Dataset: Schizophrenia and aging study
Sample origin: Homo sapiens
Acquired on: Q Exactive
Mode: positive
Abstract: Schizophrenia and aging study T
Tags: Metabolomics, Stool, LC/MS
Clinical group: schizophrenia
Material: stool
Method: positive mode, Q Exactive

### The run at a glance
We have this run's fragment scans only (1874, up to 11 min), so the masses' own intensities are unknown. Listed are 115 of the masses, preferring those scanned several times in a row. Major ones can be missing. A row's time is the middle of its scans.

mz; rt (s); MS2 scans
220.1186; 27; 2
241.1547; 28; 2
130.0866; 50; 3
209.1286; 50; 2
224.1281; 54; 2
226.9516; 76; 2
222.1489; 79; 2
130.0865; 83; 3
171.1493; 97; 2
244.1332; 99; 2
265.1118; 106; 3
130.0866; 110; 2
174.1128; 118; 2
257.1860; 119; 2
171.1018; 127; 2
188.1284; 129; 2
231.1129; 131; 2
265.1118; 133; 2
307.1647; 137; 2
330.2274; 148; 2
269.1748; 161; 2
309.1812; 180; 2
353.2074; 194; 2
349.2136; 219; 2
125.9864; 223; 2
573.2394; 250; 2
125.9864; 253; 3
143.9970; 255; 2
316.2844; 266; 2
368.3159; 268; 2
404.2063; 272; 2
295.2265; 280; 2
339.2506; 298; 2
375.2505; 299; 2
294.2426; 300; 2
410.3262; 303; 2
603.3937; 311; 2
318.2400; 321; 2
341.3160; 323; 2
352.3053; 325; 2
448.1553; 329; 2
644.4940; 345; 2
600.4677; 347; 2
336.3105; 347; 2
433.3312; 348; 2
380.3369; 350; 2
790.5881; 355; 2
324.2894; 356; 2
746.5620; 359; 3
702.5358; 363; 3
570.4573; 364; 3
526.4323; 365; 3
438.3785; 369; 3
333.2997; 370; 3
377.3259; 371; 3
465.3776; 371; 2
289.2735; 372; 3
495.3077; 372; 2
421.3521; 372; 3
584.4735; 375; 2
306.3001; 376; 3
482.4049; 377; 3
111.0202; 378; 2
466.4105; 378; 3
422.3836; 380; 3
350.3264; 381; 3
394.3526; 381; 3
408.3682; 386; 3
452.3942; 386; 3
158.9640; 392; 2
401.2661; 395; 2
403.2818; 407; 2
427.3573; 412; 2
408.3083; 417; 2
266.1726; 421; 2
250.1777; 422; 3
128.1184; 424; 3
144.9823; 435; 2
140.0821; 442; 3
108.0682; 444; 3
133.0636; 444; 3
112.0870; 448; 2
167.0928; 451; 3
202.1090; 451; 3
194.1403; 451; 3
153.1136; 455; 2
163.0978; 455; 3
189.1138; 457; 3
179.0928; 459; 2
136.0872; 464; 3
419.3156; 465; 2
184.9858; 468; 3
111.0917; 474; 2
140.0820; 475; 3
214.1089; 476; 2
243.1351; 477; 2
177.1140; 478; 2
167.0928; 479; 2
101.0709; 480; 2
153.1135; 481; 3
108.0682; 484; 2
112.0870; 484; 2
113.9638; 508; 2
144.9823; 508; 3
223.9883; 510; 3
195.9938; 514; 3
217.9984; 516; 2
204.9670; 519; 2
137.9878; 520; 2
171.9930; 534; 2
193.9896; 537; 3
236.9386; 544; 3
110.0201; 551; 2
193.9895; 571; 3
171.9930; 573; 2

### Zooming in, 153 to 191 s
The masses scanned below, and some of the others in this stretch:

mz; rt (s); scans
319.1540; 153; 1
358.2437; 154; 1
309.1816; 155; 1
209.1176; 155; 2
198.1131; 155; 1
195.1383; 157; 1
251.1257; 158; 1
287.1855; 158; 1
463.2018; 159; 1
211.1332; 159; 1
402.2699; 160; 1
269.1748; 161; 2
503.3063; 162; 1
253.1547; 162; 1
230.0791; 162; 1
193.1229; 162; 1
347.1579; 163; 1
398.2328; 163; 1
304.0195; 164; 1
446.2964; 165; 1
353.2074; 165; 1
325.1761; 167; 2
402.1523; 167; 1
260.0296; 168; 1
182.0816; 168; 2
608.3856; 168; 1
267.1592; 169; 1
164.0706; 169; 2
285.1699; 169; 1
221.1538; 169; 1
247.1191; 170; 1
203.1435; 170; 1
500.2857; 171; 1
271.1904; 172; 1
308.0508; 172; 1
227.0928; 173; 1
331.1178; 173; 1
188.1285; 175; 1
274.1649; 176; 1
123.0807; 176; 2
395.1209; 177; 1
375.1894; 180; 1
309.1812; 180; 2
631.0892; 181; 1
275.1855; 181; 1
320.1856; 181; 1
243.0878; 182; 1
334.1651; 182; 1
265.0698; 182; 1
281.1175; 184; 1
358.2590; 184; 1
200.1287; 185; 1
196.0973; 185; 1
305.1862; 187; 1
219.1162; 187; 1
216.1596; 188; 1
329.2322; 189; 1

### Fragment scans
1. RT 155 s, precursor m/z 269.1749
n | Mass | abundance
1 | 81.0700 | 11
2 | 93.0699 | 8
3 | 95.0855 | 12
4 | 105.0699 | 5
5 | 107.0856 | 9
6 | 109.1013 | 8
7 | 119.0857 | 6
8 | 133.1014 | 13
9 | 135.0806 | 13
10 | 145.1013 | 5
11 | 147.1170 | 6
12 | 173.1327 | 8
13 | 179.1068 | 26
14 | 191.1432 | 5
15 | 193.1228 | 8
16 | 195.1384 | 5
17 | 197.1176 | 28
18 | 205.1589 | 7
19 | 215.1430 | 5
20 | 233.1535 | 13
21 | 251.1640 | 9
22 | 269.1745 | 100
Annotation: The ion is C15H25O4+. (p = 1.00).
Peak formulas, by exact mass: 269.1745: C15H25O4+ precursor; 251.1640: C15H23O3+ (H2O lost); 233.1535: C15H21O2+ (2 H2O lost); 215.1430: C15H19O+ (3 H2O lost); 205.1589: C14H21O+ (CH2O2 + H2O lost); 197.1176: C11H17O3+ (C4H8O lost); 195.1384: C12H19O2+ (C3H6O2 lost); 193.1228: C12H17O2+ (C3H8O2 lost); 191.1432: C13H19O+ (C2H6O3 lost); 179.1068: C11H15O2+ (C4H10O2 lost); 173.1327: C13H17+; 147.1170: C11H15+ (C4H10O4 lost); 145.1013: C11H13+; 135.0806: C9H11O+ (C6H14O3 lost); 133.1014: C10H13+ (C5H12O4 lost); 119.0857: C9H11+ (C6H14O4 lost); 109.1013: C8H13+ (C7H12O4 lost); 107.0856: C8H11+ (C7H14O4 lost); 105.0699: C8H9+ (C7H16O4 lost); 95.0855: C7H11+ (C8H14O4 lost); 93.0699: C7H9+ (C8H16O4 lost); 81.0700: C6H9+ (C9H16O4 lost)

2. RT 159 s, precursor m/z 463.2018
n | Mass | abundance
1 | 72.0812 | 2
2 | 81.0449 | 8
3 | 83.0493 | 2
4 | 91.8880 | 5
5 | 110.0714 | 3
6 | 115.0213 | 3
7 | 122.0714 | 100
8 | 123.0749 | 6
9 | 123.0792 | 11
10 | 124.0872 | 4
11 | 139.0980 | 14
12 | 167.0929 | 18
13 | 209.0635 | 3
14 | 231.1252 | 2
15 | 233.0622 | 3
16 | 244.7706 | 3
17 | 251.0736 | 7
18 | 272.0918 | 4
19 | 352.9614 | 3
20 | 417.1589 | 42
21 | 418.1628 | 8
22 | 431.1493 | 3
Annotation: Low-mass fragments fit 167.0929 C7H11N4O+, 139.0980 C6H11N4+, 122.0714 C6H8N3+, 81.0449 C4H5N2+. No confident formula. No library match.

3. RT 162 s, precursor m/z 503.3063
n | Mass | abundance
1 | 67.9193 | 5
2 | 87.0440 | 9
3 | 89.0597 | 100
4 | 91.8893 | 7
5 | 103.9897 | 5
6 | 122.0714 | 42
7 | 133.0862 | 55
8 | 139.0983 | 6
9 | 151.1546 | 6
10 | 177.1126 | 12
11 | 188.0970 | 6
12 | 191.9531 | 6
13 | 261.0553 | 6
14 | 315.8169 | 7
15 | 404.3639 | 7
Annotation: Likely undecaethylene glycol, OCCOCCOCCOCCOCCOCCOCCOCCOCCOCCOCCO (C22H46O12, [M+H]+). (p = 0.82). Class: Organooxygen compounds.
Ranked candidates for C22H46O12 [M+H]+: undecaethylene glycol, OCCOCCOCCOCCOCCOCCOCCOCCOCCOCCOCCO (82%); none of these (18%)
Peak formulas, by exact mass: 177.1126: C8H17O4+ from *CCOCCOCCOCCO; 133.0862: C6H13O3+ from *CCOCCOCCO; 89.0597: C4H9O2+ from *CCOCCO; 87.0440: C4H7O2+

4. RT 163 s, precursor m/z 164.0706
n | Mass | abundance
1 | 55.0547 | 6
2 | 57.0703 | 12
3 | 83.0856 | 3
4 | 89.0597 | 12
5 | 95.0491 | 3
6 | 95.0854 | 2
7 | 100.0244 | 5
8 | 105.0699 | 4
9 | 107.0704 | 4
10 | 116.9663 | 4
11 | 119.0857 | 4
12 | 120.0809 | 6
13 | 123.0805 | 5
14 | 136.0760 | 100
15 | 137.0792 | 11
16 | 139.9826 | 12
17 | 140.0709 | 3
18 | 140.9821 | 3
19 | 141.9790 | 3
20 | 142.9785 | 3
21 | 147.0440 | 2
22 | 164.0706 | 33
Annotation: The ion is C9H10NO2+. (p = 1.00).
Ranked candidates for C9H11NO3 [M+H-H2O]+: Tyrosine, NC(Cc1ccc(O)cc1)C(=O)O (15%); none of these (85%)
Peak formulas, by exact mass: 164.0706: C9H10NO2+ precursor; 136.0760: C8H10NO+ (CO lost); 120.0809: C8H10N+ (CO2 lost); 55.0547: C4H7+ (C5H3NO2 lost)

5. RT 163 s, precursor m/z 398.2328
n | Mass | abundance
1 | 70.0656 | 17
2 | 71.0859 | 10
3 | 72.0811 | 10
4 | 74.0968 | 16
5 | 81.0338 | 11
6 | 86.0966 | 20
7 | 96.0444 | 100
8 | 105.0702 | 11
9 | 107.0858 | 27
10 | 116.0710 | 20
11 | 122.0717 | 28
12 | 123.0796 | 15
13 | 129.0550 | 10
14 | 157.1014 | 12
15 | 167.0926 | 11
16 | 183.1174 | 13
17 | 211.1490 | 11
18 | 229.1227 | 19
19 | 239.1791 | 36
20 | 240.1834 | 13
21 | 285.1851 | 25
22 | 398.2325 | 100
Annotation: Best ion formula, uncertain: C24H32NO4+. (p = 0.59).
Peak formulas, by exact mass: 398.2325: C24H32NO4+ precursor; 285.1851: C19H25O2+ (C5H7NO2 lost); 239.1791: C18H23+ (C6H9NO4 lost); 229.1227: C15H17O2+ (C9H15NO2 lost); 211.1490: C16H19+ (C8H13NO4 lost); 183.1174: C14H15+; 157.1014: C12H13+; 129.0550: C6H9O3+; 123.0796: C8H11O+; 116.0710: C5H10NO2+; 107.0858: C8H11+; 105.0702: C8H9+; 96.0444: C5H6NO+; 86.0966: C5H12N+; 81.0338: C5H5O+; 74.0968: C4H12N+; 72.0811: C4H10N+; 71.0859: C5H11+; 70.0656: C4H8N+

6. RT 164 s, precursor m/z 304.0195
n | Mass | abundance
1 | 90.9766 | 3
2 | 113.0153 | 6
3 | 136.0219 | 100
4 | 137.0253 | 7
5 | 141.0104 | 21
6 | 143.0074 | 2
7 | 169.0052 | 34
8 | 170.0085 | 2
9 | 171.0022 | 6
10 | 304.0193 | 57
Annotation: Best ion formula, uncertain: C15H11ClNO2S+. (p = 0.83).
Ranked candidates for C15H11ClNO2S [M]+: O=C(O)C(c1ccccc1Cl)[n+]1ccc2sccc2c1 (14%); none of these (86%)
Peak formulas, by exact mass: 304.0193: C15H11ClNO2S+ precursor; 169.0052: C8H6ClO2+ (C7H5NS lost); 141.0104: C7H6ClO+ (C8H5NOS lost); 136.0219: C7H6NS+ (C8H5ClO2 lost); 113.0153: C6H6Cl+ (C9H5NO2S lost)

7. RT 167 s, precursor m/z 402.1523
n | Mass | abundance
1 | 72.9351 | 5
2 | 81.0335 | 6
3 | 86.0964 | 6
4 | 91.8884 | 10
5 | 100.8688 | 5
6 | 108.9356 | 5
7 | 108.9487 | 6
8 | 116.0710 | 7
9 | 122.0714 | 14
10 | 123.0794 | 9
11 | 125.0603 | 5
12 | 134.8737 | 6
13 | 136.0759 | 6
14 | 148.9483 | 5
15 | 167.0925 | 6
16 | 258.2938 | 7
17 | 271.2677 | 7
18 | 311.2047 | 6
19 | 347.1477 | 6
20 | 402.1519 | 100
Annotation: Best ion formula, uncertain: C19H25NNaO7+. This ion alone may not settle the call.

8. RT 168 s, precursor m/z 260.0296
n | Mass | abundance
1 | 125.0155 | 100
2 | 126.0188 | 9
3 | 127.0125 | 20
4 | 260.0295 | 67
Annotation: Ranked ion formulas (unconfirmed): C14H11ClNS+, score 0.48; C7H12NNaO6P+, score 0.08. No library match.

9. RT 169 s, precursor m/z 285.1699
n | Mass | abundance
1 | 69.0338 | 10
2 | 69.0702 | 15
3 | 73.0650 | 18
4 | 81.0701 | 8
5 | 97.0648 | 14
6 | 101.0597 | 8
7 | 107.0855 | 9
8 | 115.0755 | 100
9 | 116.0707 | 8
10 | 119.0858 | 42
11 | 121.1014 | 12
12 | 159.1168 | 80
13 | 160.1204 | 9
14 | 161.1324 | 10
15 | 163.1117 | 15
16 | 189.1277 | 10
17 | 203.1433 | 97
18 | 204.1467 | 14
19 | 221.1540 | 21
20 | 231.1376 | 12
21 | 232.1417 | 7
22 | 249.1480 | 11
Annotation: The ion is C15H25O5+. (p = 0.99).
Peak formulas, by exact mass: 249.1480: C15H21O3+ (2 H2O lost); 231.1376: C15H19O2+ (3 H2O lost); 221.1540: C14H21O2+ (CH2O2 + H2O lost); 203.1433: C14H19O+; 189.1277: C13H17O+; 163.1117: C11H15O+ (C4H10O4 lost); 161.1324: C12H17+ (C3H8O5 lost); 159.1168: C12H15+; 121.1014: C9H13+ (C6H12O5 lost); 119.0858: C9H11+ (C6H14O5 lost); 115.0755: C6H11O2+ (C9H14O3 lost); 107.0855: C8H11+ (C7H14O5 lost); 101.0597: C5H9O2+ (C10H16O3 lost); 97.0648: C6H9O+ (C9H16O4 lost); 81.0701: C6H9+; 73.0650: C4H9O+; 69.0702: C5H9+; 69.0338: C4H5O+

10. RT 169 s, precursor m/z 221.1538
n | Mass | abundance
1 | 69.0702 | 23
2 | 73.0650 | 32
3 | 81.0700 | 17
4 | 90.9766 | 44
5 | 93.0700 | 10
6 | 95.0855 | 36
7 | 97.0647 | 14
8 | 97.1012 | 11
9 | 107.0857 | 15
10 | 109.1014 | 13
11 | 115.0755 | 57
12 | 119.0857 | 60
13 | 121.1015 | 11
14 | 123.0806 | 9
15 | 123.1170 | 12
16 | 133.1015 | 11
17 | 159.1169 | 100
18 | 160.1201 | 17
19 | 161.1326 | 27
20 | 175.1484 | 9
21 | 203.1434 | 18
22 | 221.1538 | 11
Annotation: The ion is C14H21O2+. (p = 1.00).
Peak formulas, by exact mass: 221.1538: C14H21O2+ precursor; 203.1434: C14H19O+ (H2O lost); 175.1484: C13H19+ (CH2O2 lost); 161.1326: C12H17+ (C2H4O2 lost); 159.1169: C12H15+ (C2H6O2 lost); 133.1015: C10H13+ (C4H8O2 lost); 123.1170: C9H15+ (C5H6O2 lost); 123.0806: C8H11O+ (C6H10O lost); 121.1015: C9H13+ (C5H8O2 lost); 119.0857: C9H11+ (C5H10O2 lost); 115.0755: C6H11O2+ (C8H10 lost); 109.1014: C8H13+ (C6H8O2 lost); 107.0857: C8H11+ (C6H10O2 lost); 97.1012: C7H13+ (C7H8O2 lost); 97.0647: C6H9O+ (C8H12O lost); 95.0855: C7H11+ (C7H10O2 lost); 93.0700: C7H9+ (C7H12O2 lost); 81.0700: C6H9+ (C8H12O2 lost); 73.0650: C4H9O+ (C10H12O lost); 69.0702: C5H9+ (C9H12O2 lost)

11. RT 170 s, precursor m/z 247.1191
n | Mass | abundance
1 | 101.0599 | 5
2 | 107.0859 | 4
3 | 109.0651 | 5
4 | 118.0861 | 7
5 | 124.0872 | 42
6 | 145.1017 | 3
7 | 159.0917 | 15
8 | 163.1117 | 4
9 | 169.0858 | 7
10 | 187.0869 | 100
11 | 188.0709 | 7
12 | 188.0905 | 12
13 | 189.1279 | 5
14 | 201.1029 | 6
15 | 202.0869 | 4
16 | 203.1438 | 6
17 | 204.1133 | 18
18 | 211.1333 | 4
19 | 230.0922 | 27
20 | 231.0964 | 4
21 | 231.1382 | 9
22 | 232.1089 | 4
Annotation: C12H15N4O2+; most likely C12H14N4O2 as [M+H]+. No structure assigned. (p = 0.82).
Ranked candidates: 2-amino-N-carbamoyl-3-(1H-indol-3-yl)propanamide, NC(=O)NC(=O)C(N)Cc1c[nH]c2ccccc12 as [M+H]+ (14%); 2-imino-5-(1H-indol-3-ylmethyl)-5H-1,3-oxazol-4-ol, N=C1N=C(O)C(Cc2c[nH]c3ccccc23)O1 as [M+NH4]+ (9%); none of these (77%)
Peak formulas, by exact mass: 230.0922: C12H12N3O2+ (NH3 lost); 204.1133: C11H14N3O+ (HNCO lost); 188.0709: C11H10NO2+ (CH5N3 lost); 187.0869: C11H11N2O+ (CH4N2O lost); 159.0917: C10H11N2+ (C2H4N2O2 lost); 124.0872: C6H10N3+ (C6H5NO2 lost); 109.0651: C7H9O+ (C5H6N4O lost); 101.0599: C5H9O2+ (C7H6N4 lost)

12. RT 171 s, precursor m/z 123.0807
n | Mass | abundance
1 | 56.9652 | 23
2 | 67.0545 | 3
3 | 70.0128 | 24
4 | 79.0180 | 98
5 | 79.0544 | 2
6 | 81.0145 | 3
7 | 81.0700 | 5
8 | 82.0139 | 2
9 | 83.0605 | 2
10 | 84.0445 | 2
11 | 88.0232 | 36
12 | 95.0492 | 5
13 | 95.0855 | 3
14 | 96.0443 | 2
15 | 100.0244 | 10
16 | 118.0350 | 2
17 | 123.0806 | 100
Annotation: The ion is C8H11O+. May be an in-source fragment. (p = 1.00).
Peak formulas, by exact mass: 123.0806: C8H11O+ precursor; 95.0492: C6H7O+ (C2H4 lost); 81.0700: C6H9+ (C2H2O lost); 79.0180: C5H3O+ (C3H8 lost)

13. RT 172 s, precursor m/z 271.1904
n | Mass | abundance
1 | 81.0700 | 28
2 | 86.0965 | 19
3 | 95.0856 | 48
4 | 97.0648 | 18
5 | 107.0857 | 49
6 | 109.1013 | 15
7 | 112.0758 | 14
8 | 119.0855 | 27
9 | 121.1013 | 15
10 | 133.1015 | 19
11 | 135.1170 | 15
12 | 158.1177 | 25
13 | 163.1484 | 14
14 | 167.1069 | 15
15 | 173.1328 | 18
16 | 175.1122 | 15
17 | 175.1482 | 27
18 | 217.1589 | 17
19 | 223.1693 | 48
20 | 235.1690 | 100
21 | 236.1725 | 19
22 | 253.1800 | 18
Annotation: Ion C15H27O4+; neutral C15H26O4, RDBE 3; structure open.
Peak formulas, by exact mass: 253.1800: C15H25O3+ (H2O lost); 235.1690: C15H23O2+ (2 H2O lost); 223.1693: C14H23O2+ (CH4O2 lost); 217.1589: C15H21O+ (3 H2O lost); 175.1482: C13H19+; 175.1122: C12H15O+; 173.1328: C13H17+; 167.1069: C10H15O2+ (C5H12O2 lost); 163.1484: C12H19+ (C3H8O4 lost); 135.1170: C10H15+ (C5H12O4 lost); 133.1015: C10H13+; 121.1013: C9H13+ (C6H14O4 lost); 119.0855: C9H11+; 109.1013: C8H13+ (C7H14O4 lost); 107.0857: C8H11+ (C7H16O4 lost); 97.0648: C6H9O+ (C9H18O3 lost); 95.0856: C7H11+ (C8H16O4 lost); 81.0700: C6H9+ (C9H18O4 lost)

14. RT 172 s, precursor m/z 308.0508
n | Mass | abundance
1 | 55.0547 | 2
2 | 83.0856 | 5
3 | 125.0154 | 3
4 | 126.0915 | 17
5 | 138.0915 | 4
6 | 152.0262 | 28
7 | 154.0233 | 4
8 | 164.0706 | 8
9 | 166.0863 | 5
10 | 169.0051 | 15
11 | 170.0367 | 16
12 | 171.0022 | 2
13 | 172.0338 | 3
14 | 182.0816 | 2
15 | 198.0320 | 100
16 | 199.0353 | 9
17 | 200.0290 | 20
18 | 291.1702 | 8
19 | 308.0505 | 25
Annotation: Level 3: C15H14ClNO2S | [M+H]+ | Clopidogrel carboxylic acid or isomer | O=C(O)C(c1ccccc1Cl)N1CCc2sccc2C1. Class: Organic acids and derivatives / Carboxylic acids and derivatives.
Peak formulas, by exact mass: 308.0505: C15H15ClNO2S+ precursor; 198.0320: C9H9ClNO2+ (C6H6S lost); 170.0367: C8H9ClNO+ (C7H6OS lost); 169.0051: C8H6ClO2+ (C7H9NS lost); 152.0262: C8H7ClN+ (C7H8O2S lost); 125.0154: C7H6Cl+ (C8H9NO2S lost)

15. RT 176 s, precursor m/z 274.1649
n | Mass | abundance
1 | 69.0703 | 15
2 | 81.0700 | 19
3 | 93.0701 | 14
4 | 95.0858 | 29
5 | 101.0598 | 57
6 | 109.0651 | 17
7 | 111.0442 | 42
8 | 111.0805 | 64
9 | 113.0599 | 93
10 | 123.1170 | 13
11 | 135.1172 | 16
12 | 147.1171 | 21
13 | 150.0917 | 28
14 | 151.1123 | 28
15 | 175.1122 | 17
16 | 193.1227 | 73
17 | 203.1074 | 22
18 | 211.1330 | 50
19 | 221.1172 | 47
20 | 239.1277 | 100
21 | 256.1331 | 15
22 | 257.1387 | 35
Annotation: The ion is C13H24NO5+. (p = 1.00).
Peak formulas, by exact mass: 257.1387: C13H21O5+ (NH3 lost); 239.1277: C13H19O4+ (H2O + NH3 lost); 221.1172: C13H17O3+ (2 H2O + NH3 lost); 211.1330: C12H19O3+ (CH5NO2 lost); 203.1074: C13H15O2+; 193.1227: C12H17O2+; 175.1122: C12H15O+; 151.1123: C10H15O+ (C3H9NO4 lost); 150.0917: C9H12NO+; 147.1171: C11H15+; 135.1172: C10H15+ (C3H9NO5 lost); 123.1170: C9H15+ (C4H9NO5 lost); 113.0599: C6H9O2+ (C7H15NO3 lost); 111.0805: C7H11O+ (C6H13NO4 lost); 111.0442: C6H7O2+ (C7H17NO3 lost); 109.0651: C7H9O+ (C6H15NO4 lost); 101.0598: C5H9O2+ (C8H15NO3 lost); 95.0858: C7H11+ (C6H13NO5 lost); 93.0701: C7H9+ (C6H15NO5 lost); 81.0700: C6H9+ (C7H15NO5 lost); 69.0703: C5H9+

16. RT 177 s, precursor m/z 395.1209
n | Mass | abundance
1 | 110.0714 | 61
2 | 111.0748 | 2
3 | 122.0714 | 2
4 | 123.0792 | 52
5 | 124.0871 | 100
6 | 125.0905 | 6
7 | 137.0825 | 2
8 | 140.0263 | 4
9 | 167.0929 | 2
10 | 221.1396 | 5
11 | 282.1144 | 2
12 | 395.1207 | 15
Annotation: Low-mass fragments fit 124.0871 C6H10N3+, 110.0714 C5H8N3+. Possible markers: 110.0714 (histidine immonium). Ranked ion formulas (unconfirmed): C17H23N4O3S2+, score 0.32. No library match.

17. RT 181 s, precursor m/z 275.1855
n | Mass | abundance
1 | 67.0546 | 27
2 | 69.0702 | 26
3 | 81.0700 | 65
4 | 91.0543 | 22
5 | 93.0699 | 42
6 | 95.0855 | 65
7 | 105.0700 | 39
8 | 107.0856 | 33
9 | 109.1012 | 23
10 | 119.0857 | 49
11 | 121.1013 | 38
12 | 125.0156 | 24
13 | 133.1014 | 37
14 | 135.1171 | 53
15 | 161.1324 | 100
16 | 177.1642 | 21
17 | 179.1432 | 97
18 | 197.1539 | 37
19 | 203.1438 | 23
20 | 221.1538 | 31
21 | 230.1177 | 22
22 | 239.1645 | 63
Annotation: C14H27O5+; most likely C14H26O5 as [M+H]+. No structure assigned. (p = 0.96).
Peak formulas, by exact mass: 239.1645: C14H23O3+ (2 H2O lost); 221.1538: C14H21O2+ (3 H2O lost); 203.1438: C14H19O+; 197.1539: C12H21O2+ (C2H6O3 lost); 179.1432: C12H19O+; 177.1642: C13H21+; 161.1324: C12H17+; 135.1171: C10H15+; 133.1014: C10H13+; 121.1013: C9H13+; 119.0857: C9H11+; 109.1012: C8H13+ (C6H14O5 lost); 107.0856: C8H11+; 105.0700: C8H9+; 95.0855: C7H11+ (C7H16O5 lost); 93.0699: C7H9+; 91.0543: C7H7+; 81.0700: C6H9+ (C8H18O5 lost); 69.0702: C5H9+; 67.0546: C5H7+

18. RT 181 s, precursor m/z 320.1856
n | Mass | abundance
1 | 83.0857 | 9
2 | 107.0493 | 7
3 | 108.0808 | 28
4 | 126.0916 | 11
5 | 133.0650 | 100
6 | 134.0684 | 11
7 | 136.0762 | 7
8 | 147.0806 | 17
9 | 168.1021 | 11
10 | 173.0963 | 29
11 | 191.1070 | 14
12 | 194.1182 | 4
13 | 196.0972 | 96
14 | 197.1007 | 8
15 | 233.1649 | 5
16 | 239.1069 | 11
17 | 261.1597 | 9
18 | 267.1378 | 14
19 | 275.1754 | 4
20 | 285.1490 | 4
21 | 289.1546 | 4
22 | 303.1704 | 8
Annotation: The ion is C18H26NO4+. (p = 1.00).
Peak formulas, by exact mass: 285.1490: C18H21O3+ (H2O + NH3 lost); 267.1378: C18H19O2+ (2 H2O + NH3 lost); 239.1069: C16H15O2+; 196.0972: C10H14NO3+ (C8H12O lost); 194.1182: C11H16NO2+ (C7H10O2 lost); 191.1070: C12H15O2+ (C6H11NO2 lost); 173.0963: C12H13O+ (C6H13NO3 lost); 168.1021: C9H14NO2+ (C9H12O2 lost); 147.0806: C10H11O+ (C8H15NO3 lost); 133.0650: C9H9O+ (C9H17NO3 lost); 107.0493: C7H7O+; 83.0857: C6H11+

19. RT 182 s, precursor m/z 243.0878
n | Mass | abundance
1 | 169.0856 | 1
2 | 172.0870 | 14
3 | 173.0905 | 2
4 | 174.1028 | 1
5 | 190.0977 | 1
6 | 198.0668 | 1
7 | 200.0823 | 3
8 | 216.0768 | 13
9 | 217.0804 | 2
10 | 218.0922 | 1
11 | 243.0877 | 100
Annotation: C12H10N4O2, seen as [M+H]+. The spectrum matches lumichrome, Cc1cc2nc3[nH]c(=O)[nH]c(=O)c3nc2cc1C (MSI level 2). Compound class: Organoheterocyclic compounds > Pteridines and derivatives.
Peak formulas, by exact mass: 243.0877: C12H11N4O2+ precursor; 216.0768: C11H10N3O2+ (HCN lost); 200.0823: C11H10N3O+ (HNCO lost); 198.0668: C11H8N3O+ (CH3NO lost); 172.0870: C10H10N3+ (C2HNO2 lost)

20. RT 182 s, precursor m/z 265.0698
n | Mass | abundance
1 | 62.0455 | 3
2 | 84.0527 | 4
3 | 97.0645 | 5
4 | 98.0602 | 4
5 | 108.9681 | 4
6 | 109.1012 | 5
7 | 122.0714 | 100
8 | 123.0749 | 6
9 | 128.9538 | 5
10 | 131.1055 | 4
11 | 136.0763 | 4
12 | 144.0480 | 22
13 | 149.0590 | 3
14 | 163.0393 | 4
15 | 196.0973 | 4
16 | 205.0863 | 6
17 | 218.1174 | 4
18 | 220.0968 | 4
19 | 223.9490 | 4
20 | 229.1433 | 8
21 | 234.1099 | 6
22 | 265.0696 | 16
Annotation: Appears at about the same time as scan 19, and together they fit one molecule, C12H10N4O2, as [M+H]+ there and [M+Na]+ here. Likely lumichrome, Cc1cc2nc3[nH]c(=O)[nH]c(=O)c3nc2cc1C (C12H10N4O2, [M+Na]+). (p = 0.88). Class: Pteridines and derivatives. This ion alone may not settle the call.
Peak formulas, by exact mass: 265.0696: C12H10N4NaO2+ precursor; 122.0714: C6H8N3+ (C6H2NNaO2 lost)

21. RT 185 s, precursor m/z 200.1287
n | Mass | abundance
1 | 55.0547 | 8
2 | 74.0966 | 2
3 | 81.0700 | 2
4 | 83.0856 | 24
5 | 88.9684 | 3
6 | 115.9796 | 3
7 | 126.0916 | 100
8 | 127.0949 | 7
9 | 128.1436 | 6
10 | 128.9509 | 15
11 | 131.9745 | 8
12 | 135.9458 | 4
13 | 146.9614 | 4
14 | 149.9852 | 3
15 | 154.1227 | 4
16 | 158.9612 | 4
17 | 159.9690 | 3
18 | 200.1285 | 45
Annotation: The ion is C10H18NO3+. (p = 0.97).
Peak formulas, by exact mass: 200.1285: C10H18NO3+ precursor; 154.1227: C9H16NO+ (CH2O2 lost); 128.1436: C8H18N+ (C2O3 lost); 126.0916: C7H12NO+ (C3H6O2 lost); 83.0856: C6H11+ (C4H7NO3 lost); 55.0547: C4H7+ (C6H11NO3 lost)

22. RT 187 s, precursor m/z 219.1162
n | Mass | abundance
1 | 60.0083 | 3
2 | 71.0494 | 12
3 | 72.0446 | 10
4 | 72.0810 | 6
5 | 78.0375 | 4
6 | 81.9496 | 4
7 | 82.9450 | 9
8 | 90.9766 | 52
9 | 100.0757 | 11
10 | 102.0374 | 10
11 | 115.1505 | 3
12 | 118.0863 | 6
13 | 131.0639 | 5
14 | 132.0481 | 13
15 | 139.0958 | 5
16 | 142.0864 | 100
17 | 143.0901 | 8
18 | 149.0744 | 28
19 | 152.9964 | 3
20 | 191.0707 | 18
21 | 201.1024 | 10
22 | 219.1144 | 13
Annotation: C9H19N2O2S+; most likely C9H18N2O2S as [M+H]+. No structure assigned. (p = 0.92). Class: Carboxylic acids and derivatives.
Ranked candidates for C9H18N2O2S [M+H]+: CC(C)C(=O)NCCC(=O)NCCS (in silico) (16%); N-[3-oxo-3-(2-sulfanylethylamino)propyl]butanamide, CCCC(=O)NCCC(=O)NCCS (8%); none of these (76%)
Peak formulas, by exact mass: 219.1144: C9H19N2O2S+ precursor; 149.0744: C5H13N2OS+ (C4H6O lost); 142.0864: C7H12NO2+ (C2H7NS lost); 132.0481: C5H10NOS+ (C4H9NO lost); 131.0639: C5H11N2S+ (C4H8O2 lost); 118.0863: C5H12NO2+ (C4H7NS lost); 102.0374: C4H8NS+ (C5H11NO2 lost); 100.0757: C5H10NO+ (C4H9NOS lost); 72.0810: C4H10N+ (C5H9NO2S lost); 72.0446: C3H6NO+ (C6H13NOS lost); 71.0494: C4H7O+ (C5H12N2OS lost)

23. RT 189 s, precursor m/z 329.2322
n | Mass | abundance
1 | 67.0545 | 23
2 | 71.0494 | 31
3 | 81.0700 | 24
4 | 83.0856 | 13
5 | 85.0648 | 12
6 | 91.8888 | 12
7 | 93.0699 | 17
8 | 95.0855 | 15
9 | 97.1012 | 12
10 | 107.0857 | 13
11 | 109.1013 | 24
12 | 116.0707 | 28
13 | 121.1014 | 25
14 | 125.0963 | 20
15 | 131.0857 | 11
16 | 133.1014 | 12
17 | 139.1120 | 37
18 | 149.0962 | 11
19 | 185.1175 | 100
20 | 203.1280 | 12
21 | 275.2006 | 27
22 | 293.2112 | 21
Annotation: Losses from the precursor: 2 H2O to 293.2112, 3 H2O to 275.2006. Low-mass fragments fit 139.1120 C9H15O+, 125.0963 C8H13O+, 121.1014 C9H13+, 116.0707 C5H10NO2+, 109.1013 C8H13+, 107.0857 C8H11+, 97.1012 C7H13+, 95.0855 C7H11+, 93.0699 C7H9+, 85.0648 C5H9O+, 83.0856 C6H11+, 81.0700 C6H9+, 71.0494 C4H7O+, 67.0545 C5H7+. No confident formula. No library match.

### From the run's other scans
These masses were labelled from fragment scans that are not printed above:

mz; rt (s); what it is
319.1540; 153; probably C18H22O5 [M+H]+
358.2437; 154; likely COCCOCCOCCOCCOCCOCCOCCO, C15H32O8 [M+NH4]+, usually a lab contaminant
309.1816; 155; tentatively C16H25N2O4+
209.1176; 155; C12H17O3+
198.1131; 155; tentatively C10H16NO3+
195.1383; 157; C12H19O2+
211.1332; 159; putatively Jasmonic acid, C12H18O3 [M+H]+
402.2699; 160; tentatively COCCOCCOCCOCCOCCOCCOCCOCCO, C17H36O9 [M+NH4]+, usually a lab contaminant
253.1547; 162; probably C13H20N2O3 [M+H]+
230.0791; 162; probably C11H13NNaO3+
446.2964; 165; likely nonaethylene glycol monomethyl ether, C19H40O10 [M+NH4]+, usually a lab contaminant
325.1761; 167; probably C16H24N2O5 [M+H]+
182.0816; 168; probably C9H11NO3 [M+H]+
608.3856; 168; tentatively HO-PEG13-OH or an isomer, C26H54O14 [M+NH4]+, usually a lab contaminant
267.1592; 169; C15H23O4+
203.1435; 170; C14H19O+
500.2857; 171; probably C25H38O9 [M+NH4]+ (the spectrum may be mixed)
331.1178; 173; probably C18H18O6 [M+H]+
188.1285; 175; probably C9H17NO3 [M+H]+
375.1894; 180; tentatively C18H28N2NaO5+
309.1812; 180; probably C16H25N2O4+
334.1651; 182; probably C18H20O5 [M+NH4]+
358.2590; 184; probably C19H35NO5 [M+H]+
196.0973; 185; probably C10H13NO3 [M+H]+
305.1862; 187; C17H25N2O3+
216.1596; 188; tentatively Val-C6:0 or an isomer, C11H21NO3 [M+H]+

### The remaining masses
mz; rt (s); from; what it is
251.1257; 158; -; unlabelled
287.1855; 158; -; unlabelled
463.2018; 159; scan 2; unlabelled
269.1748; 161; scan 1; C15H25O4+
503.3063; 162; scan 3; likely undecaethylene glycol, C22H46O12 [M+H]+, usually a lab contaminant
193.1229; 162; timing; probably [M+H-H2O]+ of the molecule that gives 211.1332 (putatively Jasmonic acid)
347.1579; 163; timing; probably [M+Na]+ of the molecule that gives 325.1761 (C16H24N2O5)
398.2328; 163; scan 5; tentatively C24H32NO4+
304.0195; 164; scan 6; tentatively C15H11ClNO2S+
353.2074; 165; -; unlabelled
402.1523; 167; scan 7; tentatively C19H25NNaO7+
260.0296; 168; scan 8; unlabelled
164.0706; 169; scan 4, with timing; probably [M+H-H2O]+ of the molecule that gives 182.0816 (C9H11NO3)
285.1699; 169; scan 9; C15H25O5+
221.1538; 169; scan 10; C14H21O2+
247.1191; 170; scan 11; probably C12H14N4O2 [M+H]+
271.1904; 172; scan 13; C15H27O4+
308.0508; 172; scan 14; tentatively Clopidogrel carboxylic acid or an isomer, C15H14ClNO2S [M+H]+
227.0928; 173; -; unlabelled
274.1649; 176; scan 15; C13H24NO5+
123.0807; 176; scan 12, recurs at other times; C8H11O+ (perhaps background, or a peak's tail)
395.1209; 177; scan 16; unlabelled
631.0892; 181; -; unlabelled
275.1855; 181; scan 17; probably C14H26O5 [M+H]+
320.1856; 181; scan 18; C18H26NO4+
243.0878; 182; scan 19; putatively lumichrome, C12H10N4O2 [M+H]+
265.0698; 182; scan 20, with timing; probably [M+Na]+ of the molecule that gives 243.0878 (putatively lumichrome)
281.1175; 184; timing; probably [M+H-2H2O]+ of the molecule that gives 334.1651 (C18H20O5)
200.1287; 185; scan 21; C10H18NO3+
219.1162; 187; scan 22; probably C9H18N2O2S [M+H]+
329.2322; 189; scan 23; unlabelled

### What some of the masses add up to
- At 159 s, 2 masses probably come from one molecule, putatively Jasmonic acid (C12H18O3): 211.1332 [M+H]+ and 193.1229 [M+H-H2O]+.
- At 167 s, 2 masses probably come from one molecule, C16H24N2O5: 325.1761 [M+H]+ and 347.1579 [M+Na]+.
- At 168 s, 2 masses probably come from one molecule, C9H11NO3: 182.0816 [M+H]+ and 164.0706 [M+H-H2O]+.
- At 182 s, 2 masses probably come from one molecule, putatively lumichrome (C12H10N4O2): 243.0878 [M+H]+ and 265.0698 [M+Na]+.
- At 182 s, 2 masses probably come from one molecule, C18H20O5: 334.1651 [M+NH4]+ and 281.1175 [M+H-2H2O]+.